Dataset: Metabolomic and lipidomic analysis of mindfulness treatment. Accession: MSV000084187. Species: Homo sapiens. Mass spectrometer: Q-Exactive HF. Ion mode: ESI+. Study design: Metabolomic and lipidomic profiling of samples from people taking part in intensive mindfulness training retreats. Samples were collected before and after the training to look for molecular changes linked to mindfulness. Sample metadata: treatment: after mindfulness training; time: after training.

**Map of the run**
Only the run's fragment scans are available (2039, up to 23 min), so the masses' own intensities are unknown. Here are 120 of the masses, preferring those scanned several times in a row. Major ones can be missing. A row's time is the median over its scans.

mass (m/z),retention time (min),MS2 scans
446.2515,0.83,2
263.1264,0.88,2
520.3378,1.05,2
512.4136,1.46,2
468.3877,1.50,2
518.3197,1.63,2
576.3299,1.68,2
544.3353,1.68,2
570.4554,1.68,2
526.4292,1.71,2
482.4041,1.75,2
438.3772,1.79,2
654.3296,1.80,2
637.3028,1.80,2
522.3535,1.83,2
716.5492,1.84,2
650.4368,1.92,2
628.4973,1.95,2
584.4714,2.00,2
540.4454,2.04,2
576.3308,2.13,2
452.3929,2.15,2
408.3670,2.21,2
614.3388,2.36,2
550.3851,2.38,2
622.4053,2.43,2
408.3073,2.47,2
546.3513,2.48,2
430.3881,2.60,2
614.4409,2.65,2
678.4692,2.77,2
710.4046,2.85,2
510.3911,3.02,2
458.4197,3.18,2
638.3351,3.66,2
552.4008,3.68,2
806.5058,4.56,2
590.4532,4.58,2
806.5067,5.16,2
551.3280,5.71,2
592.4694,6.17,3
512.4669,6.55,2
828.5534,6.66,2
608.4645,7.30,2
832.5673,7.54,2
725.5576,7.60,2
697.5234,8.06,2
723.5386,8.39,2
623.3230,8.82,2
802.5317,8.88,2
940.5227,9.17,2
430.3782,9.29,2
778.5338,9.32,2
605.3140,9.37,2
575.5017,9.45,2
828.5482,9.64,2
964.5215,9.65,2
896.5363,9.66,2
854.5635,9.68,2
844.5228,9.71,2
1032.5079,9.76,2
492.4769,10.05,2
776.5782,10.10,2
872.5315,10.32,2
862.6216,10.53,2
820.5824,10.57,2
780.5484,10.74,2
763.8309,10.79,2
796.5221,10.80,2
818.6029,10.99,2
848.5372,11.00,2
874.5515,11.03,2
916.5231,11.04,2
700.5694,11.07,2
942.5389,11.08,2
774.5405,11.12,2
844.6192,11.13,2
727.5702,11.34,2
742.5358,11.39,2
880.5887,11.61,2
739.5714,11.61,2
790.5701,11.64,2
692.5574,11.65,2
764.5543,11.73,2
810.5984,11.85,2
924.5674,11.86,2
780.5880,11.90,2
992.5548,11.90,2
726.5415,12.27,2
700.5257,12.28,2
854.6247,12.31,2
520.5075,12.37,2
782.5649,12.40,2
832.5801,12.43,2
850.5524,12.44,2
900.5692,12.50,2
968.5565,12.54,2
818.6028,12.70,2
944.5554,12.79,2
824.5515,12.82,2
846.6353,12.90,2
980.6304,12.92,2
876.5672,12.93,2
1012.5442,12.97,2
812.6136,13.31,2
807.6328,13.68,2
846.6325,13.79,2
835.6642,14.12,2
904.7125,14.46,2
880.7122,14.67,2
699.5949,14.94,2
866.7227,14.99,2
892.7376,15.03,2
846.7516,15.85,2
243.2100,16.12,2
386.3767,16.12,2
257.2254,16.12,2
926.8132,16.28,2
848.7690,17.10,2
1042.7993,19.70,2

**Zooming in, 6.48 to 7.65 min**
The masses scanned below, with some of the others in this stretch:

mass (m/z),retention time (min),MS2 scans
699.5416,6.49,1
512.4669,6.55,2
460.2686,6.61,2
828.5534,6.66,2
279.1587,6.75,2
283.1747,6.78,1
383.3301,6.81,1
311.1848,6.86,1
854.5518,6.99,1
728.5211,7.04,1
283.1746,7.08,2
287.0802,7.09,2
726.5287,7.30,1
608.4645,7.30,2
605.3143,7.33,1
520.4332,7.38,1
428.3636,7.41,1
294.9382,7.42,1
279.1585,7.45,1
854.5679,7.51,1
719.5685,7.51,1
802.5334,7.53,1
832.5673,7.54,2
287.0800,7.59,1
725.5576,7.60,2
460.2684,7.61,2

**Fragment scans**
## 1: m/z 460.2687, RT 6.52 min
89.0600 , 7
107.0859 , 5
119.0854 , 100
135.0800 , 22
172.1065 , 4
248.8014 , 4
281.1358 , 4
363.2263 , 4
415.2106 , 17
Low-mass fragments fit 119.0854 C9H11+, 107.0859 C8H11+, 89.0600 C4H9O2+. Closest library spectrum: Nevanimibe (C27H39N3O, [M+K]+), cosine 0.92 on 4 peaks; too weak to name it.

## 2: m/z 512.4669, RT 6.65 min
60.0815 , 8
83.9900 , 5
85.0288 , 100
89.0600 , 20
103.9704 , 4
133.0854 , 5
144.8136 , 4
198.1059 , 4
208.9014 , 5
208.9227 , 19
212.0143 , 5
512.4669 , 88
The ion is C31H62NO4+. Estimated probability 0.99.
Assigned peaks:
- m/z 60.0815 C3H10N+
- m/z 85.0288 C4H5O2+
- m/z 512.4669 C31H62NO4+ precursor

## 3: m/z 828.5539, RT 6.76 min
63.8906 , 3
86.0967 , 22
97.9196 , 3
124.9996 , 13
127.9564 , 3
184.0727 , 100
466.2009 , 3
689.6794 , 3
PC 40:9, C48H78NO8P, [M+H]+; phosphatidylcholine by its class-specific fragments.
Assigned peaks:
- m/z 86.0967 C5H12N+
- m/z 124.9996 C2H6O4P+
- m/z 184.0727 C5H15NO4P+

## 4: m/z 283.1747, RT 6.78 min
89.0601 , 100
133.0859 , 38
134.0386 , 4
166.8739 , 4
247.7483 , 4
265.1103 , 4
[M+H]+ of C12H26O7; best candidate, uncertain: Hexaethylene glycol, OCCOCCOCCOCCOCCOCCO. Estimated probability 0.62.
Assigned peaks:
- m/z 89.0601 C4H9O2+
- m/z 133.0859 C6H13O3+
Structure candidates for C12H26O7 [M+H]+, most likely first:
- Hexaethylene glycol, OCCOCCOCCOCCOCCOCCO (62%)
- not listed (38%)

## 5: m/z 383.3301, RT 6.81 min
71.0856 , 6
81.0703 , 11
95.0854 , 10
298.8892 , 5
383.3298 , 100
[M+H]+ of C27H42O; a weak lead is 3,5-cholestadien-7-one, CC(C)CCCC(C)C1CCC2C3C(=O)C=C4C=CCCC4(C)C3CCC12C or something close to it. Estimated probability 0.51.
Assigned peaks:
- m/z 71.0856 C5H11+
- m/z 81.0703 C6H9+
- m/z 95.0854 C7H11+
- m/z 383.3298 C27H43O+ precursor
Structure candidates, most likely first:
- 3,5-cholestadien-7-one, CC(C)CCCC(C)C1CCC2C3C(=O)C=C4C=CCCC4(C)C3CCC12C as [M+H]+ (33%)
- CC(C)CCCC(C)C1CCC2C3C(C=O)=C4C=CCCC4(C)C3CCC12C as [M+H]+ (15%)
- CC(C)CCCC(C)C1CCC2C3CC=C4C(=O)C=CCC4(C)C3CCC12C as [M+H]+ (7%)
- 7-Oxocholesterol, CC(C)CCCC(C)C1CCC2C3C(=O)C=C4CC(O)CCC4(C)C3CCC12C as [M+H-H2O]+ (5%)
- not listed (40%)

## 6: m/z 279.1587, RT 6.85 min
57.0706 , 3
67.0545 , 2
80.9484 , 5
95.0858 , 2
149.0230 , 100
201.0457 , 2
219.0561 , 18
Ion C16H23O4+, likely [M+H]+ of C16H22O4; structure open. Estimated probability 0.99.
Assigned peaks:
- m/z 149.0230 C8H5O3+

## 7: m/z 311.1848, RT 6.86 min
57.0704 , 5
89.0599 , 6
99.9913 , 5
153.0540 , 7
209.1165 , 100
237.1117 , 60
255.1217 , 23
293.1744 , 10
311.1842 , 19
Ion C17H27O5+, likely [M+H]+ of C17H26O5; structure open. Estimated probability 0.83.
Assigned peaks:
- m/z 57.0704 C4H9+
- m/z 153.0540 C8H9O3+
- m/z 209.1165 C12H17O3+
- m/z 237.1117 C13H17O4+ loss of C4H10O
- m/z 293.1744 C17H25O4+ loss of H2O
- m/z 311.1842 C17H27O5+ precursor

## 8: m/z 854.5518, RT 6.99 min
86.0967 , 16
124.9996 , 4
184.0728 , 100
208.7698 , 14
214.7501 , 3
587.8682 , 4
A weak lead: PC 38:6;O3, C46H80NO11P, [M+H]+. Estimated probability 0.62.
Assigned peaks:
- m/z 86.0967 C5H12N+
- m/z 184.0728 C5H15NO4P+

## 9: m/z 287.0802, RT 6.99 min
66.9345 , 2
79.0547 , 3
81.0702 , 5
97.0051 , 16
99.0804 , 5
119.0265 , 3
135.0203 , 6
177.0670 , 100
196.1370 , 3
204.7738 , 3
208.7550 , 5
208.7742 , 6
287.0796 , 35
[M+H]+ of C9H20O6P2; a weak lead is CCC1(COP(C)(=O)OC)COP(C)(=O)OC1 or something close to it. Estimated probability 0.53.
Assigned peaks:
- m/z 81.0702 C6H9+
- m/z 97.0051 CH6O3P+
- m/z 99.0804 C6H11O+
- m/z 135.0203 C4H8O3P+
- m/z 177.0670 C7H14O3P+
- m/z 287.0796 C9H21O6P2+ precursor
Structure candidates for C9H20O6P2 [M+H]+, most likely first:
- CCC1(COP(C)(=O)OC)COP(C)(=O)OC1 (47%)
- not listed (53%)

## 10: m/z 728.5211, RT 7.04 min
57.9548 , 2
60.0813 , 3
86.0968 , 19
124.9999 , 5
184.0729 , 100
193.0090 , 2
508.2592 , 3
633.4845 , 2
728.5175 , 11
Fragments are those of a phosphatidylcholine. Mass fits PC 32:3, C40H74NO8P, as [M+H]+.
Assigned peaks:
- m/z 86.0968 C5H12N+
- m/z 124.9999 C2H6O4P+
- m/z 184.0729 C5H15NO4P+
- m/z 728.5175 C40H75NO8P+ precursor

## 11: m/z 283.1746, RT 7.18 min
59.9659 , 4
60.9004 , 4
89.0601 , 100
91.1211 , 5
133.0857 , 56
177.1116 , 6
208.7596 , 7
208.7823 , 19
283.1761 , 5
[M+H]+ of C12H26O7; probably Hexaethylene glycol, OCCOCCOCCOCCOCCOCCO or a near isomer. Estimated probability 0.79. Class: Organooxygen compounds.
Assigned peaks:
- m/z 89.0601 C4H9O2+
- m/z 133.0857 C6H13O3+
- m/z 177.1116 C8H17O4+
- m/z 283.1761 C12H27O7+ precursor
Structure candidates for C12H26O7 [M+H]+, most likely first:
- Hexaethylene glycol, OCCOCCOCCOCCOCCOCCO (45%)
- not listed (55%)

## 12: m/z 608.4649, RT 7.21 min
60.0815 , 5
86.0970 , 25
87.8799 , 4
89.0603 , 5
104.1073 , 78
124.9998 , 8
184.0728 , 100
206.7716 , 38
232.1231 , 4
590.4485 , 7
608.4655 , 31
Fragments are those of a lysophosphatidylcholine. Mass fits LPC 24:0, C32H66NO7P, as [M+H]+.
Assigned peaks:
- m/z 60.0815 C3H10N+
- m/z 86.0970 C5H12N+
- m/z 104.1073 C5H14NO+
- m/z 124.9998 C2H6O4P+
- m/z 184.0728 C5H15NO4P+
- m/z 608.4655 C32H67NO7P+ precursor

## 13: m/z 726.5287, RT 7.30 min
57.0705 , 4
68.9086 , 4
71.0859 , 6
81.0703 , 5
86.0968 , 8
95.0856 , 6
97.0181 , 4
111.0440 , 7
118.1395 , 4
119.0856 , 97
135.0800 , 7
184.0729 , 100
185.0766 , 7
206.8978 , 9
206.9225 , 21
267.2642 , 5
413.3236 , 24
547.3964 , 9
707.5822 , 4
Low-mass fragments fit 119.0856 C9H11+, 95.0856 C7H11+, 86.0968 C5H12N+, 71.0859 C5H11+.

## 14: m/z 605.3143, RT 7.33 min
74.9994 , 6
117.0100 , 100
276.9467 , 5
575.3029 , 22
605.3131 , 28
Ion formula probably C33H51O6P2+. A better scan would help confirm this. Estimated probability 0.72.
Assigned peaks:
- m/z 575.3029 C32H49O5P2+ loss of CH2O
- m/z 605.3131 C33H51O6P2+ precursor
Structure candidates for C33H50O6P2 [M+H]+, most likely first:
- Bis (2,4-di-tert-butylphenyl) pentaerythritol diphosphite, CC(C)(C)c1ccc(OP2OCC3(CO2)COP(Oc2ccc(C(C)(C)C)cc2C(C)(C)C)OC3)c(C(C)(C)C)c1 (29%)
- CC(C)(C)c1cccc(C(C)(C)C)c1OP1OCC2(CO1)COP(Oc1c(C(C)(C)C)cccc1C(C)(C)C)OC2 (3%)
- not listed (68%)

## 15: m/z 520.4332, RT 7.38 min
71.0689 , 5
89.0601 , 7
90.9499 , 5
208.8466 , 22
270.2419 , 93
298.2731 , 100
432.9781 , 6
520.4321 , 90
Low-mass fragments fit 89.0601 C4H9O2+. Ranked ion formulas (unconfirmed): C32H58NO4+ 0.45.

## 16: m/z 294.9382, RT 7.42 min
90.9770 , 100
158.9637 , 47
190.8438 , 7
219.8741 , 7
Likely salt cluster ion. Estimated probability 0.65.

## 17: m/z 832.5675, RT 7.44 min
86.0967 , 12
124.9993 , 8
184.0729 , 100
Ion formula probably C44H83NO11P+. Estimated probability 0.72.
Assigned peaks:
- m/z 86.0967 C5H12N+
- m/z 124.9993 C2H6O4P+
- m/z 184.0729 C5H15NO4P+

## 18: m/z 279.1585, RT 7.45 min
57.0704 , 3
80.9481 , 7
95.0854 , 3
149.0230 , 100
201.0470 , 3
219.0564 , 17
Ion C16H23O4+, likely [M+H]+ of C16H22O4; structure open. Estimated probability 0.99.
Assigned peaks:
- m/z 149.0230 C8H5O3+

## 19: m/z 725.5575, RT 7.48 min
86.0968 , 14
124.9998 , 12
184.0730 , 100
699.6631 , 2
Lipid SM 36:4;O2 (C41H77N2O6P, [M+H]+); chains and positions are not fixed. Estimated probability 0.90.
Assigned peaks:
- m/z 86.0968 C5H12N+
- m/z 124.9998 C2H6O4P+
- m/z 184.0730 C5H15NO4P+

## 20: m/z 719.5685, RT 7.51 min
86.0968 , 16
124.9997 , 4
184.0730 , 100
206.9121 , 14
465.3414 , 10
Ion C39H80N2O7P+, likely [M+H]+ of C39H79N2O7P; structure open. Estimated probability 0.84.
Assigned peaks:
- m/z 86.0968 C5H12N+
- m/z 124.9997 C2H6O4P+
- m/z 184.0730 C5H15NO4P+

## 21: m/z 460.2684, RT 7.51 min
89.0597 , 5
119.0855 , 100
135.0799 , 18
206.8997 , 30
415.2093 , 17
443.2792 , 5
Ion formula probably C26H38NO6+. A better scan would help confirm this. Estimated probability 0.80.
Assigned peaks:
- m/z 119.0855 C9H11+
- m/z 135.0799 C9H11O+

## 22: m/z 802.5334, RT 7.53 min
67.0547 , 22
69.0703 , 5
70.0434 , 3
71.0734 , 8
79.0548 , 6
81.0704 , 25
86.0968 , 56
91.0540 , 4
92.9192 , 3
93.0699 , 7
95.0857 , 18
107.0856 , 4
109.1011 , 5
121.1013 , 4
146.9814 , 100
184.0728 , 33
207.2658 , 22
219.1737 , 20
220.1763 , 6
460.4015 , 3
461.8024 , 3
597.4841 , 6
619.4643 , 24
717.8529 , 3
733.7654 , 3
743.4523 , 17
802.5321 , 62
Likely the lipid PC 36:5 (C44H78NO8P, [M+Na]+). Estimated probability 0.90.
Assigned peaks:
- m/z 67.0547 C5H7+
- m/z 69.0703 C5H9+
- m/z 79.0548 C6H7+
- m/z 81.0704 C6H9+
- m/z 86.0968 C5H12N+
- m/z 93.0699 C7H9+
- m/z 95.0857 C7H11+
- m/z 109.1011 C8H13+
- m/z 121.1013 C9H13+
- m/z 146.9814 C2H5NaO4P+
- m/z 219.1737 C15H23O+
- m/z 802.5321 C44H78NNaO8P+ precursor

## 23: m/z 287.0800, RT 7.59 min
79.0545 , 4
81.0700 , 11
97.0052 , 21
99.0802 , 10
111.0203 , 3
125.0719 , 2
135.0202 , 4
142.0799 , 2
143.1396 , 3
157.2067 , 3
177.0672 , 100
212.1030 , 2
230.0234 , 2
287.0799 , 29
[M+H]+ of C9H20O6P2; a weak lead is CCC1(COP(C)(=O)OC)COP(C)(=O)OC1 or something close to it. Estimated probability 0.53. Class: Organooxygen compounds.
Assigned peaks:
- m/z 81.0700 C6H9+
- m/z 97.0052 CH6O3P+
- m/z 99.0802 C6H11O+
- m/z 135.0202 C4H8O3P+
- m/z 177.0672 C7H14O3P+
- m/z 287.0799 C9H21O6P2+ precursor
Structure candidates for C9H20O6P2 [M+H]+, most likely first:
- CCC1(COP(C)(=O)OC)COP(C)(=O)OC1 (48%)
- not listed (52%)

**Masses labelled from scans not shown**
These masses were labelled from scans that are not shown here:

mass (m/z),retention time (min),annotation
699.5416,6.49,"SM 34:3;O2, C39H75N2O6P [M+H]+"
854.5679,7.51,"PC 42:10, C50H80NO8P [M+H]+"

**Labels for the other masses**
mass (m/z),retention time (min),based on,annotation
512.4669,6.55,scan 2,C31H62NO4+
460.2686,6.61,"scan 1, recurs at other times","unlabelled (perhaps background, or a peak's tail)"
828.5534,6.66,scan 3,"PC 40:9, C48H78NO8P [M+H]+"
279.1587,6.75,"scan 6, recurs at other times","probably C16H22O4 [M+H]+ (perhaps background, or a peak's tail)"
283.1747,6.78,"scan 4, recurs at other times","tentatively Hexaethylene glycol, C12H26O7 [M+H]+, usually a lab contaminant (perhaps background, or a peak's tail)"
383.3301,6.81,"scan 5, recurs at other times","tentatively 3,5-cholestadien-7-one or an isomer, C27H42O [M+H]+ (perhaps background, or a peak's tail)"
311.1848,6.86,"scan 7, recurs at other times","probably C17H26O5 [M+H]+ (perhaps background, or a peak's tail)"
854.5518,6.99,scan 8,"tentatively PC 38:6;O3, C46H80NO11P [M+H]+"
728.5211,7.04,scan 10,"PC 32:3, C40H74NO8P [M+H]+"
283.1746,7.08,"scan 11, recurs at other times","likely Hexaethylene glycol or an isomer, C12H26O7 [M+H]+, usually a lab contaminant (perhaps background, or a peak's tail)"
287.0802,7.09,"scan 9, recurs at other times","tentatively CCC1(COP(C)(=O)OC)COP(C)(=O)OC1 or an isomer, C9H20O6P2 [M+H]+, usually a lab contaminant (perhaps background, or a peak's tail)"
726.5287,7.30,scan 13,unlabelled
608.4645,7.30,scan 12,"LPC 24:0, C32H66NO7P [M+H]+"
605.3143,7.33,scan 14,tentatively C33H51O6P2+
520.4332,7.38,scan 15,unlabelled
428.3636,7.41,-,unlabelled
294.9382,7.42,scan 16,probably a salt cluster ion
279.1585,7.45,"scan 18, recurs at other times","probably C16H22O4 [M+H]+ (perhaps background, or a peak's tail)"
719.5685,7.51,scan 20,probably C39H79N2O7P [M+H]+
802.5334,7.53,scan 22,"likely PC 36:5, C44H78NO8P [M+Na]+"
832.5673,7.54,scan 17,tentatively C44H83NO11P+
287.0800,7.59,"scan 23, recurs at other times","tentatively CCC1(COP(C)(=O)OC)COP(C)(=O)OC1 or an isomer, C9H20O6P2 [M+H]+, usually a lab contaminant (perhaps background, or a peak's tail)"
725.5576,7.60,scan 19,"SM 36:4;O2, C41H77N2O6P [M+H]+"
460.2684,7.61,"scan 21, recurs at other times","tentatively C26H38NO6+ (perhaps background, or a peak's tail)"